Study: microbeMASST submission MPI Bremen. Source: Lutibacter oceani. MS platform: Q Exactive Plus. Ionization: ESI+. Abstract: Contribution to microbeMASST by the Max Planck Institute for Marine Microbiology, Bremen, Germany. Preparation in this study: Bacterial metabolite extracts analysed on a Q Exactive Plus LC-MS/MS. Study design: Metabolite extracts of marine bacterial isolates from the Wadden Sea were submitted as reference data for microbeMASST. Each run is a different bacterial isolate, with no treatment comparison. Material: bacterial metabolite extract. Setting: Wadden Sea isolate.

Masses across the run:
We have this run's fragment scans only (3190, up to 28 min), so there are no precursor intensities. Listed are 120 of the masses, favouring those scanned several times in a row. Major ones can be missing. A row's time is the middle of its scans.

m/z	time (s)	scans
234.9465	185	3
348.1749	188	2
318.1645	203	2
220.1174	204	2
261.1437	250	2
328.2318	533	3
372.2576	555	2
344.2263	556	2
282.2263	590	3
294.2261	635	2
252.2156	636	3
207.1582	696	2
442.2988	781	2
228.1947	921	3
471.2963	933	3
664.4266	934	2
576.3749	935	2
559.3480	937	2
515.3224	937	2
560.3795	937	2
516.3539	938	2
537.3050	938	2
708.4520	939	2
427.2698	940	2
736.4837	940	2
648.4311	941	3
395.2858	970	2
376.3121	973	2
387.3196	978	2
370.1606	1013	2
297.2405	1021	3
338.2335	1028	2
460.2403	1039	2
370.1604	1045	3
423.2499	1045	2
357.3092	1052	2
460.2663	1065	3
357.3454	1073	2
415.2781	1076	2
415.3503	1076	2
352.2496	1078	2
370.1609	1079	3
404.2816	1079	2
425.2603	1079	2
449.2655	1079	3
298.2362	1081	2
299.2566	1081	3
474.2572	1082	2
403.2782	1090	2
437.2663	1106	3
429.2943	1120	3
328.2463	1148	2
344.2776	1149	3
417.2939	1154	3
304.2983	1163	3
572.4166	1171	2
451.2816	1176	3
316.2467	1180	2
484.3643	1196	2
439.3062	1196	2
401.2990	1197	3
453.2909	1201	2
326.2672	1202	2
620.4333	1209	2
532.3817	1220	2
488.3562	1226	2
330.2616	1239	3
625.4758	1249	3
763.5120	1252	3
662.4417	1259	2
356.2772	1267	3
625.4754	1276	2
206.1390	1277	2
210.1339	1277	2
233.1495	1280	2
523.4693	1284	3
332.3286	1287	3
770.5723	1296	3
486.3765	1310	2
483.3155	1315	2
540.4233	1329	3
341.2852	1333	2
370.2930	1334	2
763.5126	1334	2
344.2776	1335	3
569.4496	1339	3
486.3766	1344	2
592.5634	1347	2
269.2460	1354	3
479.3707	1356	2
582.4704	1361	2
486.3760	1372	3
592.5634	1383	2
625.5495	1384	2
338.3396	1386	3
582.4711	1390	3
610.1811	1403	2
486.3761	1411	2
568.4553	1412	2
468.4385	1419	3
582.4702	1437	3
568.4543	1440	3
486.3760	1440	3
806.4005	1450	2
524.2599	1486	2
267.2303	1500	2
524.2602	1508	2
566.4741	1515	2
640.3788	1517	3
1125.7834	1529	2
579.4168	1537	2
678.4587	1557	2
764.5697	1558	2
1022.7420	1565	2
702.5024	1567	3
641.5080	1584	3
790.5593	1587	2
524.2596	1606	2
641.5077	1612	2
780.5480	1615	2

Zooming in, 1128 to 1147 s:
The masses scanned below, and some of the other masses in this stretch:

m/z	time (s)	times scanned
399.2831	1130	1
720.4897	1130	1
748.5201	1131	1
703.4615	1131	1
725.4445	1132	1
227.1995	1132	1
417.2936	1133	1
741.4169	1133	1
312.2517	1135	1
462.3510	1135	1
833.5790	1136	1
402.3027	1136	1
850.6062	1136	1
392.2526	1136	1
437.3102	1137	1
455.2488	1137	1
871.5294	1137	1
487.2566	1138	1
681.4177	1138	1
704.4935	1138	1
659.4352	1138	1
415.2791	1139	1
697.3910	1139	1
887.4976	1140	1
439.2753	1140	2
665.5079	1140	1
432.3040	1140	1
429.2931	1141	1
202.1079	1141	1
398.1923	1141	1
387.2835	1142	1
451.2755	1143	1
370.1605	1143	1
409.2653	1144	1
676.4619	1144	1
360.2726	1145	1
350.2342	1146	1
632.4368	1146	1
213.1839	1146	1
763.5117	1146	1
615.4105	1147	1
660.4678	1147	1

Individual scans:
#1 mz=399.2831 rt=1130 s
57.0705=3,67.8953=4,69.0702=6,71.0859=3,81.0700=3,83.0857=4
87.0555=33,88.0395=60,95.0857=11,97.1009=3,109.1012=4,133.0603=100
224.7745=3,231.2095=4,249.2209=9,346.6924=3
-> Likely formula C21H38N2O5 ([M+H]+, ion C21H39N2O5+). Estimated probability 0.97. Class: Carboxylic acids and derivatives.
Peak formulas, by exact mass:
- 249.2209 C17H29O+ (loss of C4H10N2O4)
- 133.0603 C4H9N2O3+
- 109.1012 C8H13+
- 95.0857 C7H11+
- 88.0395 C3H6NO2+
- 87.0555 C3H7N2O+
- 69.0702 C5H9+
Chance of each structure for C21H38N2O5 [M+H]+:
- CCCCCCCCC(=O)CCCCCCCC(=O)NC(CC(N)=O)C(=O)O (in silico): 0.18
- CCCCCCCC(=O)CCCCCCCCC(=O)NC(CC(N)=O)C(=O)O (in silico): 0.04
- none of these: 0.78

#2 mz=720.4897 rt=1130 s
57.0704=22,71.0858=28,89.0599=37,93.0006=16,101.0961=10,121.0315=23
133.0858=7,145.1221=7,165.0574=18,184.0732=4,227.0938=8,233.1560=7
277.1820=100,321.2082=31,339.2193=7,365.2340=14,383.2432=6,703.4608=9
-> Ion formula probably C34H74NO12S+. Estimated probability 0.64.
Peak formulas, by exact mass:
- 383.2432 C21H35O6+
- 365.2340 C18H37O5S+
- 339.2193 C16H35O5S+
- 321.2082 C16H33O4S+
- 233.1560 C12H25O2S+
- 165.0574 C6H13O3S+
- 145.1221 C8H17O2+
- 133.0858 C6H13O3+
- 121.0315 C4H9O2S+
- 101.0961 C6H13O+
- 93.0006 C2H5O2S+
- 89.0599 C4H9O2+
- 71.0858 C5H11+
- 57.0704 C4H9+

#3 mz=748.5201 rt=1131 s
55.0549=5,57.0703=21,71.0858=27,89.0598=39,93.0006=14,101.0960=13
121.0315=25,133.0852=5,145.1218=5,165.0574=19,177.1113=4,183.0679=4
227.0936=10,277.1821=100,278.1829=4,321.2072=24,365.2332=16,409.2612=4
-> Small ions: 145.1218 C8H17O2+, 101.0960 C6H13O+, 89.0598 C4H9O2+, 71.0858 C5H11+, 57.0703 C4H9+, 55.0549 C4H7+.

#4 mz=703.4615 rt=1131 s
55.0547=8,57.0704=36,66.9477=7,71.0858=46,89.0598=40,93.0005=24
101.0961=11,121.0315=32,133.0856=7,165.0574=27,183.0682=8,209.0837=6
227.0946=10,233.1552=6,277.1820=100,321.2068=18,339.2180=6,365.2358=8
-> [M+K]+ of C38H68N2O7; a weak lead is CCCCCCC=CCCCCCCCC(=O)OC(C=CCCCCCCC)CCCCCCC(=O)NCC(=O)NC(CO)C(=O)O or something close to it. Estimated probability 0.51. Class: Carboxylic acids and derivatives. This ion alone may not settle the call.
Peak formulas, by exact mass:
- 365.2358 C22H34KN2+
- 339.2180 C20H32KN2+
- 321.2068 C19H29O4+
- 277.1820 C20H23N+•
- 227.0946 C12H16KN2+
- 165.0574 C12H7N+•
- 101.0961 C6H13O+
- 71.0858 C5H11+
- 57.0704 C4H9+
- 55.0547 C4H7+

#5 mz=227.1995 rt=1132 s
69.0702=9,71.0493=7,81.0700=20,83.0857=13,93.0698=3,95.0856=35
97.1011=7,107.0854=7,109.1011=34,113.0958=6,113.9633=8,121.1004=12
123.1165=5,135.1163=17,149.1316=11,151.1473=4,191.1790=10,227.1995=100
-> Likely formula C14H26O2 ([M+H]+, ion C14H27O2+). Estimated probability 0.89.
Peak formulas, by exact mass:
- 227.1995 C14H27O2+ precursor
- 191.1790 C14H23+ (loss of 2 H2O)
- 151.1473 C11H19+ (loss of C3H8O2)
- 149.1316 C11H17+
- 123.1165 C9H15+ (loss of C5H12O2)
- 121.1004 C9H13+
- 113.0958 C7H13O+ (loss of C7H14O)
- 109.1011 C8H13+ (loss of C6H14O2)
- 107.0854 C8H11+
- 97.1011 C7H13+ (loss of C7H14O2)
- 95.0856 C7H11+ (loss of C7H16O2)
- 93.0698 C7H9+
- 83.0857 C6H11+ (loss of C8H16O2)
- 81.0700 C6H9+ (loss of C8H18O2)
- 71.0493 C4H7O+ (loss of C10H20O)
- 69.0702 C5H9+ (loss of C9H18O2)
Chance of each structure for C14H26O2 [M+H]+:
- oxacyclopentadecan-8-one, O=C1CCCCCCCOCCCCCC1: 0.06
- 14-hydroxytetradec-9-en-2-one, CC(=O)CCCCCCC=CCCCCO: 0.05
- tetradeca-5,9-diene-1,14-diol, OCCCCC=CCCC=CCCCCO: 0.04
- none of these: 0.85

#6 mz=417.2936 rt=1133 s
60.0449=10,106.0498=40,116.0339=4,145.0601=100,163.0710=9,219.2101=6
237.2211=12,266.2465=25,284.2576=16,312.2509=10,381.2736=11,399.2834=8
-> Likely formula C21H40N2O6 ([M+H]+, ion C21H41N2O6+). Estimated probability 0.97. Class: Carboxylic acids and derivatives.
Peak formulas, by exact mass:
- 399.2834 C21H39N2O5+ (loss of H2O)
- 381.2736 C21H37N2O4+ (loss of 2 H2O)
- 284.2576 C17H34NO2+ (loss of C4H7NO4)
- 266.2465 C17H32NO+ (loss of C4H9NO5)
- 237.2211 C16H29O+ (loss of C5H12N2O5)
- 219.2101 C16H27+ (loss of C5H14N2O6)
- 163.0710 C5H11N2O4+
- 145.0601 C5H9N2O3+
- 116.0339 C4H6NO3+
- 106.0498 C3H8NO3+
- 60.0449 C2H6NO+
Chance of each structure for C21H40N2O6 [M+H]+:
- CCCCCCCCCCCCCC(O)CC(=O)NCC(=O)NC(CO)C(=O)O (in silico): 0.15
- CC(C)CCCCCCCCCCC(O)CC(=O)NCC(=O)NC(CO)C(=O)O (in silico): 0.06
- none of these: 0.79

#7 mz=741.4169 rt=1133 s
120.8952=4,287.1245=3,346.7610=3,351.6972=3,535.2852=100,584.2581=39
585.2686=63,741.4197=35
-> Formula candidates: C40H62NaO11+, score 0.10.

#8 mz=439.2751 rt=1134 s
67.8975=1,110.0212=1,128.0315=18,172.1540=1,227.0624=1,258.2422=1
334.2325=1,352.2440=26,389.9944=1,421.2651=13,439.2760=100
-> Likely formula C21H40N2O6 ([M+Na]+, ion C21H40N2NaO6+). Estimated probability 0.99. Class: Carboxylic acids and derivatives.
Peak formulas, by exact mass:
- 439.2760 C21H40N2NaO6+ precursor
- 421.2651 C21H38N2NaO5+ (loss of H2O)
- 352.2440 C18H35NNaO4+ (loss of C3H5NO2)
- 128.0315 C3H7NNaO3+
- 110.0212 C3H5NNaO2+
Chance of each structure for C21H40N2O6 [M+Na]+:
- CCCCCCCCCCCCCC(O)CC(=O)NCC(=O)NC(CO)C(=O)O (in silico): 0.07
- CC(C)CCCCCCCCCCC(O)CC(=O)NCC(=O)NC(CO)C(=O)O (in silico): 0.05
- none of these: 0.88

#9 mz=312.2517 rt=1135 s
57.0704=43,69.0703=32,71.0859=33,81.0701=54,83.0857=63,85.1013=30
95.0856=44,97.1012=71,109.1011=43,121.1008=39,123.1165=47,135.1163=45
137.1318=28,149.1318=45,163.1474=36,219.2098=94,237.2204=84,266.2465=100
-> The ion is C18H34NO3+. Estimated probability 1.00.
Peak formulas, by exact mass:
- 266.2465 C17H32NO+ (loss of CH2O2)
- 237.2204 C16H29O+ (loss of C2H5NO2)
- 219.2098 C16H27+ (loss of C2H7NO3)
- 163.1474 C12H19+ (loss of C6H15NO3)
- 149.1318 C11H17+ (loss of C7H17NO3)
- 137.1318 C10H17+ (loss of C8H17NO3)
- 135.1163 C10H15+ (loss of C8H19NO3)
- 123.1165 C9H15+ (loss of C9H19NO3)
- 121.1008 C9H13+ (loss of C9H21NO3)
- 109.1011 C8H13+
- 97.1012 C7H13+
- 95.0856 C7H11+
- 85.1013 C6H13+
- 83.0857 C6H11+
- 81.0701 C6H9+
- 71.0859 C5H11+
- 69.0703 C5H9+
- 57.0704 C4H9+

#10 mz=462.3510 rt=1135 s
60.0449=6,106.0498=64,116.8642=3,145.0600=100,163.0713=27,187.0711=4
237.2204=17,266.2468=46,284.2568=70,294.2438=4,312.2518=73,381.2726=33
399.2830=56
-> Formula candidates: C23H48N3O6+, score 0.18. Small ions: 145.0600 C5H9N2O3+, 106.0498 C3H8NO3+, 60.0449 C2H6NO+.

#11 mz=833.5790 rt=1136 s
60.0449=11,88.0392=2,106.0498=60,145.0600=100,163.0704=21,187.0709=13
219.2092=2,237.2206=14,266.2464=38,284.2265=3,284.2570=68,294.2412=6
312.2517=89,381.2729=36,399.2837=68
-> Comes out with scan 6, and together they fit one molecule, C21H40N2O6, as [M+H]+ there and [2M+H]+ here. So this ion is probably C42H81N4O12+.
Peak formulas, by exact mass:
- 399.2837 C21H39N2O5+
- 381.2729 C21H37N2O4+
- 284.2570 C17H34NO2+
- 237.2206 C16H29O+
- 187.0709 C7H11N2O4+
- 163.0704 C5H11N2O4+
- 145.0600 C5H9N2O3+
- 106.0498 C3H8NO3+
- 60.0449 C2H6NO+

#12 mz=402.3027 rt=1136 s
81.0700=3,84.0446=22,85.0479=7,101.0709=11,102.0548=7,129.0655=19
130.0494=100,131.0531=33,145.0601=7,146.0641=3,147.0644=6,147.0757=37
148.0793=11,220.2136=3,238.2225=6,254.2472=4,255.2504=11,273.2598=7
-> Small ions: 147.0757 C5H11N2O3+, 145.0601 C5H9N2O3+, 130.0494 C5H8NO3+, 129.0655 C5H9N2O2+, 102.0548 C4H8NO2+, 101.0709 C4H9N2O+, 84.0446 C4H6NO+.

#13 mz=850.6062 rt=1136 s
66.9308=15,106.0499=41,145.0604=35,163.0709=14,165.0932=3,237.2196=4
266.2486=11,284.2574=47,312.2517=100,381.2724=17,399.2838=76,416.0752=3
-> Comes out with scan 6, and the two masses fit one molecule, C21H40N2O6, as [M+H]+ there and [2M+NH4]+ here. The ion is then C42H84N5O12+.
Peak formulas, by exact mass:
- 399.2838 C21H39N2O5+
- 284.2574 C17H34NO2+
- 266.2486 C17H32NO+
- 163.0709 C5H11N2O4+
- 145.0604 C5H9N2O3+
- 106.0499 C3H8NO3+

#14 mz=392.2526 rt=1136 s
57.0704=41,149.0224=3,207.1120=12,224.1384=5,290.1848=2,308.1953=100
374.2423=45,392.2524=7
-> Ion formula probably C21H34N3O4+. Estimated probability 0.75.
Peak formulas, by exact mass:
- 392.2524 C21H34N3O4+ precursor
- 374.2423 C21H32N3O3+ (loss of H2O)
- 308.1953 C16H26N3O3+ (loss of C5H8O)
- 224.1384 C11H18N3O2+ (loss of C10H16O2)
- 207.1120 C11H15N2O2+ (loss of C10H19NO2)
- 57.0704 C4H9+

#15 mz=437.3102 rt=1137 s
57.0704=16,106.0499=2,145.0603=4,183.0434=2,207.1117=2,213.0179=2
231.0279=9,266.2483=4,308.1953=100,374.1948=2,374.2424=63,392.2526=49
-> Ion formula probably C23H41N4O4+. Estimated probability 0.54.
Peak formulas, by exact mass:
- 392.2526 C21H34N3O4+ (loss of C2H7N)
- 374.2424 C21H32N3O3+
- 308.1953 C16H26N3O3+ (loss of C7H15NO)
- 266.2483 C17H32NO+ (loss of C6H9N3O3)
- 57.0704 C4H9+

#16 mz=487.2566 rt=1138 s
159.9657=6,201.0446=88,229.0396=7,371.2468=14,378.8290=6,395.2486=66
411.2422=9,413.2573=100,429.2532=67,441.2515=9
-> Ion formula probably C30H35N2O4+. Estimated probability 0.51.
Peak formulas, by exact mass:
- 441.2515 C29H33N2O2+ (loss of CH2O2)
- 429.2532 C28H33N2O2+ (loss of C2H2O2)
- 413.2573 C28H33N2O+ (loss of C2H2O3)
- 411.2422 C28H31N2O+ (loss of C2H4O3)
- 395.2486 C28H31N2+ (loss of C2H4O4)
- 371.2468 C26H31N2+ (loss of C4H4O4)

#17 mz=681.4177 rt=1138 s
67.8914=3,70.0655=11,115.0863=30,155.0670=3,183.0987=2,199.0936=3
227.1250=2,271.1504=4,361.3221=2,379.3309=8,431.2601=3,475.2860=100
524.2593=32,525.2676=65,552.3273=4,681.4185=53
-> Small ions: 115.0863 C5H11N2O+, 70.0655 C4H8N+.

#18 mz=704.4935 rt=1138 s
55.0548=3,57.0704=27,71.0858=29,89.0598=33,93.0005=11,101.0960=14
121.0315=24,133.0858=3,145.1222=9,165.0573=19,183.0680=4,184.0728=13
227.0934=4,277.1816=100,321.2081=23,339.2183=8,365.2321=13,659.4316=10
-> Small ions: 145.1222 C8H17O2+, 101.0960 C6H13O+, 89.0598 C4H9O2+, 71.0858 C5H11+, 57.0704 C4H9+.

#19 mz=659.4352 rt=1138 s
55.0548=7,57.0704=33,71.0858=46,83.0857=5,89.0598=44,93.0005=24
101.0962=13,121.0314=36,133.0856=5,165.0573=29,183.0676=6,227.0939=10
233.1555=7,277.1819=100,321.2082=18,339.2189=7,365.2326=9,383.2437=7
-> Ion formula probably C32H67O11S+. Estimated probability 0.51.
Peak formulas, by exact mass:
- 339.2189 C16H35O5S+
- 321.2082 C16H33O4S+
- 277.1819 C14H29O3S+
- 227.0939 C8H19O5S+
- 183.0676 C6H15O4S+
- 165.0573 C6H13O3S+
- 133.0856 C6H13O3+
- 121.0314 C4H9O2S+
- 101.0962 C6H13O+
- 93.0005 C2H5O2S+
- 89.0598 C4H9O2+
- 83.0857 C6H11+
- 71.0858 C5H11+
- 57.0704 C4H9+
- 55.0548 C4H7+

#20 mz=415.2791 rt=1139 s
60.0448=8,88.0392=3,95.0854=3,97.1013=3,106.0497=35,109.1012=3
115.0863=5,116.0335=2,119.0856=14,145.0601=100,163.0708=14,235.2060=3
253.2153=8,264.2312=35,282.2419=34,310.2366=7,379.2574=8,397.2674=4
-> Likely formula C21H38N2O6 ([M+H]+, ion C21H39N2O6+). Estimated probability 0.93. Class: Carboxylic acids and derivatives.
Peak formulas, by exact mass:
- 397.2674 C21H37N2O5+ (loss of H2O)
- 379.2574 C21H35N2O4+ (loss of 2 H2O)
- 310.2366 C18H32NO3+ (loss of C3H7NO3)
- 282.2419 C17H32NO2+ (loss of C4H7NO4)
- 264.2312 C17H30NO+ (loss of C4H9NO5)
- 253.2153 C16H29O2+ (loss of C5H10N2O4)
- 163.0708 C5H11N2O4+
- 145.0601 C5H9N2O3+
- 119.0856 C9H11+
- 115.0863 C5H11N2O+
- 106.0497 C3H8NO3+
- 60.0448 C2H6NO+
Chance of each structure for C21H38N2O6 [M+H]+:
- CCCCCCC=CCCCCCC(O)CC(=O)NCC(=O)NC(CO)C(=O)O (in silico): 0.12
- none of these: 0.88

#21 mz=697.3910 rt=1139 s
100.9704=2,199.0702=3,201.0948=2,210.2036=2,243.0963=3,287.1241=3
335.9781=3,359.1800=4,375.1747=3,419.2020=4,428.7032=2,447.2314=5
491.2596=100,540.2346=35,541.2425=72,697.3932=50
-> Formula candidates: C32H61N2O12S+, score 0.17.

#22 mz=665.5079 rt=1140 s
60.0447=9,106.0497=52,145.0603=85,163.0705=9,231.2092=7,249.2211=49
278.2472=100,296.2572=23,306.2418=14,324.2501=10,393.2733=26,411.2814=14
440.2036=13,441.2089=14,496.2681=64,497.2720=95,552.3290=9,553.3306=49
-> Likely formula C38H68N2O7 ([M+H]+, ion C38H69N2O7+). Estimated probability 0.97. Class: Carboxylic acids and derivatives.
Peak formulas, by exact mass:
- 393.2733 C22H37N2O4+
- 306.2418 C19H32NO2+
- 296.2572 C18H34NO2+
- 278.2472 C18H32NO+
- 249.2211 C17H29O+
- 163.0705 C5H11N2O4+
- 145.0603 C5H9N2O3+
- 106.0497 C3H8NO3+
- 60.0447 C2H6NO+
Chance of each structure for C38H68N2O7 [M+H]+:
- CCCCCCC=CCCCCCCCC(=O)OC(C=CCCCCCCC)CCCCCCC(=O)NCC(=O)NC(CO)C(=O)O: 0.43
- none of these: 0.57

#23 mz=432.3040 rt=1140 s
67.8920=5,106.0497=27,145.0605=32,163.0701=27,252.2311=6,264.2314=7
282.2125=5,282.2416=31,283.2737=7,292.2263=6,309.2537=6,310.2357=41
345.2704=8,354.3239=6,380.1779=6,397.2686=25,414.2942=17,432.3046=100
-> Comes out with scan 20, and together they fit one molecule, C21H38N2O6, as [M+H]+ there and [M+NH4]+ here. That would make the ion C21H42N3O6+.
Peak formulas, by exact mass:
- 432.3046 C21H42N3O6+ precursor
- 414.2942 C21H40N3O5+ (loss of H2O)
- 397.2686 C21H37N2O5+ (loss of H2O + NH3)
- 309.2537 C18H33N2O2+ (loss of C3H9NO4)
- 292.2263 C18H30NO2+
- 283.2737 C17H35N2O+ (loss of C4H7NO5)
- 282.2416 C17H32NO2+ (loss of C4H10N2O4)
- 264.2314 C17H30NO+ (loss of C4H12N2O5)
- 252.2311 C16H30NO+ (loss of C5H12N2O5)
- 145.0605 C5H9N2O3+
- 106.0497 C3H8NO3+

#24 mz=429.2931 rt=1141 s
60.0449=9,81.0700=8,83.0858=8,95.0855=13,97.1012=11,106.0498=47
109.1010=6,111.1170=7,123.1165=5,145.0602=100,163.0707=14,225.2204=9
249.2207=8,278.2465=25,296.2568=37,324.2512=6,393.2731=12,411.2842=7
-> Likely formula C22H40N2O6 ([M+H]+, ion C22H41N2O6+). Estimated probability 0.95. Class: Carboxylic acids and derivatives.
Peak formulas, by exact mass:
- 411.2842 C22H39N2O5+ (loss of H2O)
- 393.2731 C22H37N2O4+ (loss of 2 H2O)
- 296.2568 C18H34NO2+ (loss of C4H7NO4)
- 278.2465 C18H32NO+ (loss of C4H9NO5)
- 249.2207 C17H29O+ (loss of C5H12N2O5)
- 225.2204 C15H29O+
- 163.0707 C5H11N2O4+
- 145.0602 C5H9N2O3+
- 123.1165 C9H15+
- 111.1170 C8H15+
- 109.1010 C8H13+
- 106.0498 C3H8NO3+
- 97.1012 C7H13+
- 95.0855 C7H11+
- 83.0858 C6H11+
- 81.0700 C6H9+
- 60.0449 C2H6NO+

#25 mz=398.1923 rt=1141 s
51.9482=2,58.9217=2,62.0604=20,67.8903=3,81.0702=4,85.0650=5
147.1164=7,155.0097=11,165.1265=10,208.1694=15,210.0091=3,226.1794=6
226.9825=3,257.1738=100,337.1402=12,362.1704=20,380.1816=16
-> Formula candidates: C16H33NO8P+, score 0.54; C21H29NNaO5+, score 0.23. The first would be C16H32NO8P as [M+H]+. Assuming C16H33NO8P+: assigned ions: 380.1816 C16H31NO7P+, 337.1402 C14H26O7P+, 257.1738 C14H25O4+, 226.1794 C13H24NO2+, 208.1694 C13H22NO+, 165.1265 C11H17O+, 155.0097 C3H8O5P+, 147.1164 C11H15+, 85.0650 C5H9O+, 81.0702 C6H9+, 62.0604 C2H8NO+. Losses from the precursor: C2H8NO4P to 257.1738.

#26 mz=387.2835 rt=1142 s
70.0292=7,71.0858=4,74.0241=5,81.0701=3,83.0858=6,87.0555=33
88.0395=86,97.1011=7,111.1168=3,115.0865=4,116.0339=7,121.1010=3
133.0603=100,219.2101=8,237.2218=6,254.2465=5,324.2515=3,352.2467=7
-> Likely formula C20H38N2O5 ([M+H]+, ion C20H39N2O5+). Estimated probability 0.98. Class: Carboxylic acids and derivatives.
Peak formulas, by exact mass:
- 352.2467 C20H34NO4+ (loss of H2O + NH3)
- 254.2465 C16H32NO+ (loss of C4H7NO4)
- 237.2218 C16H29O+ (loss of C4H10N2O4)
- 219.2101 C16H27+ (loss of C4H12N2O5)
- 133.0603 C4H9N2O3+
- 116.0339 C4H6NO3+
- 97.1011 C7H13+
- 88.0395 C3H6NO2+
- 87.0555 C3H7N2O+
- 83.0858 C6H11+
- 74.0241 C2H4NO2+
- 70.0292 C3H4NO+

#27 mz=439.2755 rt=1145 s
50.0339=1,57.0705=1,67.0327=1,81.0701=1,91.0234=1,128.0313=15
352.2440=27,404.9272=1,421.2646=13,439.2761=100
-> Likely formula C21H40N2O6 ([M+Na]+, ion C21H40N2NaO6+). Estimated probability 0.97. Class: Carboxylic acids and derivatives.
Peak formulas, by exact mass:
- 439.2761 C21H40N2NaO6+ precursor
- 352.2440 C18H35NNaO4+ (loss of C3H5NO2)
- 128.0313 C3H7NNaO3+
- 81.0701 C6H9+
- 57.0705 C4H9+
Chance of each structure for C21H40N2O6 [M+Na]+:
- CCCCCCCCCCCCCC(O)CC(=O)NCC(=O)NC(CO)C(=O)O (in silico): 0.07
- CC(C)CCCCCCCCCCC(O)CC(=O)NCC(=O)NC(CO)C(=O)O (in silico): 0.05
- none of these: 0.88

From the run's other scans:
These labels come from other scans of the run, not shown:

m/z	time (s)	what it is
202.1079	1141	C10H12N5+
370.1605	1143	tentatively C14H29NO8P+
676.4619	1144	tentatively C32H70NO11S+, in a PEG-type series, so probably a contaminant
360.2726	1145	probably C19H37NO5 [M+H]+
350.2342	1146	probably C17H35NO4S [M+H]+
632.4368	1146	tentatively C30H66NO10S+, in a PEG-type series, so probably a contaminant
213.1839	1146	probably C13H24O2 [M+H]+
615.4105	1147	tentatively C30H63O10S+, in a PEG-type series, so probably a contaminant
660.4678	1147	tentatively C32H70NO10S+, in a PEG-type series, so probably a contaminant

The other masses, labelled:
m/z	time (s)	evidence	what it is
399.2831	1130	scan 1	probably C21H38N2O5 [M+H]+
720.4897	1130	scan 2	tentatively C34H74NO12S+, in a PEG-type series, so probably a contaminant
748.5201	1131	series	likely a PEG-type polymer or detergent, in a series 44.026 Da apart in neutral mass
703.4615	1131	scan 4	tentatively CCCCCCC=CCCCCCCCC(=O)OC(C=CCCCCCCC)CCCCCCC(=O)NCC(=O)NC(CO)C(=O)O or an isomer, C38H68N2O7 [M+K]+
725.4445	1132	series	likely a PEG-type polymer or detergent, in a series 44.026 Da apart in neutral mass
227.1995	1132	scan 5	probably C14H26O2 [M+H]+
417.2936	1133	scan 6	probably C21H40N2O6 [M+H]+
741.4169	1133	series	likely a PEG-type polymer or detergent, in a series 44.026 Da apart in neutral mass
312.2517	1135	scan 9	C18H34NO3+
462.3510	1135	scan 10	unassigned
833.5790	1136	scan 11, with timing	probably [2M+H]+ of the molecule that gives 417.2936 (C21H40N2O6)
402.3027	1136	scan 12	unassigned
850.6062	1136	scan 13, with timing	probably [2M+NH4]+ of the molecule that gives 417.2936 (C21H40N2O6)
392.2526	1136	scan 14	tentatively C21H34N3O4+
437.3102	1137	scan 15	tentatively C23H41N4O4+
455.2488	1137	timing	probably [M+K]+ of the molecule that gives 417.2936 (C21H40N2O6)
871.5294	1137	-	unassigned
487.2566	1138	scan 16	tentatively C30H35N2O4+
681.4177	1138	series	likely a PEG-type polymer or detergent, in a series 44.026 Da apart in neutral mass
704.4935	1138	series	likely a PEG-type polymer or detergent, in a series 44.026 Da apart in neutral mass
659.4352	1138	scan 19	tentatively C32H67O11S+, in a PEG-type series, so probably a contaminant
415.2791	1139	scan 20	probably C21H38N2O6 [M+H]+
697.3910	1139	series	likely a PEG-type polymer or detergent, in a series 44.026 Da apart in neutral mass
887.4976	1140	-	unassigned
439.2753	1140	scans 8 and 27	probably C21H40N2O6 [M+Na]+
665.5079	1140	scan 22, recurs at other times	probably C38H68N2O7 [M+H]+ (perhaps background, or a peak's tail)
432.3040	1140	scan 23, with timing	probably [M+NH4]+ of the molecule that gives 415.2791 (C21H38N2O6)
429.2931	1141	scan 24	probably C22H40N2O6 [M+H]+
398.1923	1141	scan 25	unassigned
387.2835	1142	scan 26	probably C20H38N2O5 [M+H]+
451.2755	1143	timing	probably [M+Na]+ of the molecule that gives 429.2931 (C22H40N2O6)
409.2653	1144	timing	probably [M+Na]+ of the molecule that gives 387.2835 (C20H38N2O5)
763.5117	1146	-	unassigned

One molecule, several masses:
- At 1133 s, 4 masses probably come from one molecule, C21H40N2O6: 417.2936 [M+H]+, 455.2488 [M+K]+, 833.5790 [2M+H]+ and 850.6062 [2M+NH4]+.
- At 1139 s, 2 masses probably come from one molecule, C21H38N2O6: 415.2791 [M+H]+ and 432.3040 [M+NH4]+.
- At 1141 s, 2 masses probably come from one molecule, C22H40N2O6: 429.2931 [M+H]+ and 451.2755 [M+Na]+.
- At 1142 s, 2 masses probably come from one molecule, C20H38N2O5: 387.2835 [M+H]+ and 409.2653 [M+Na]+.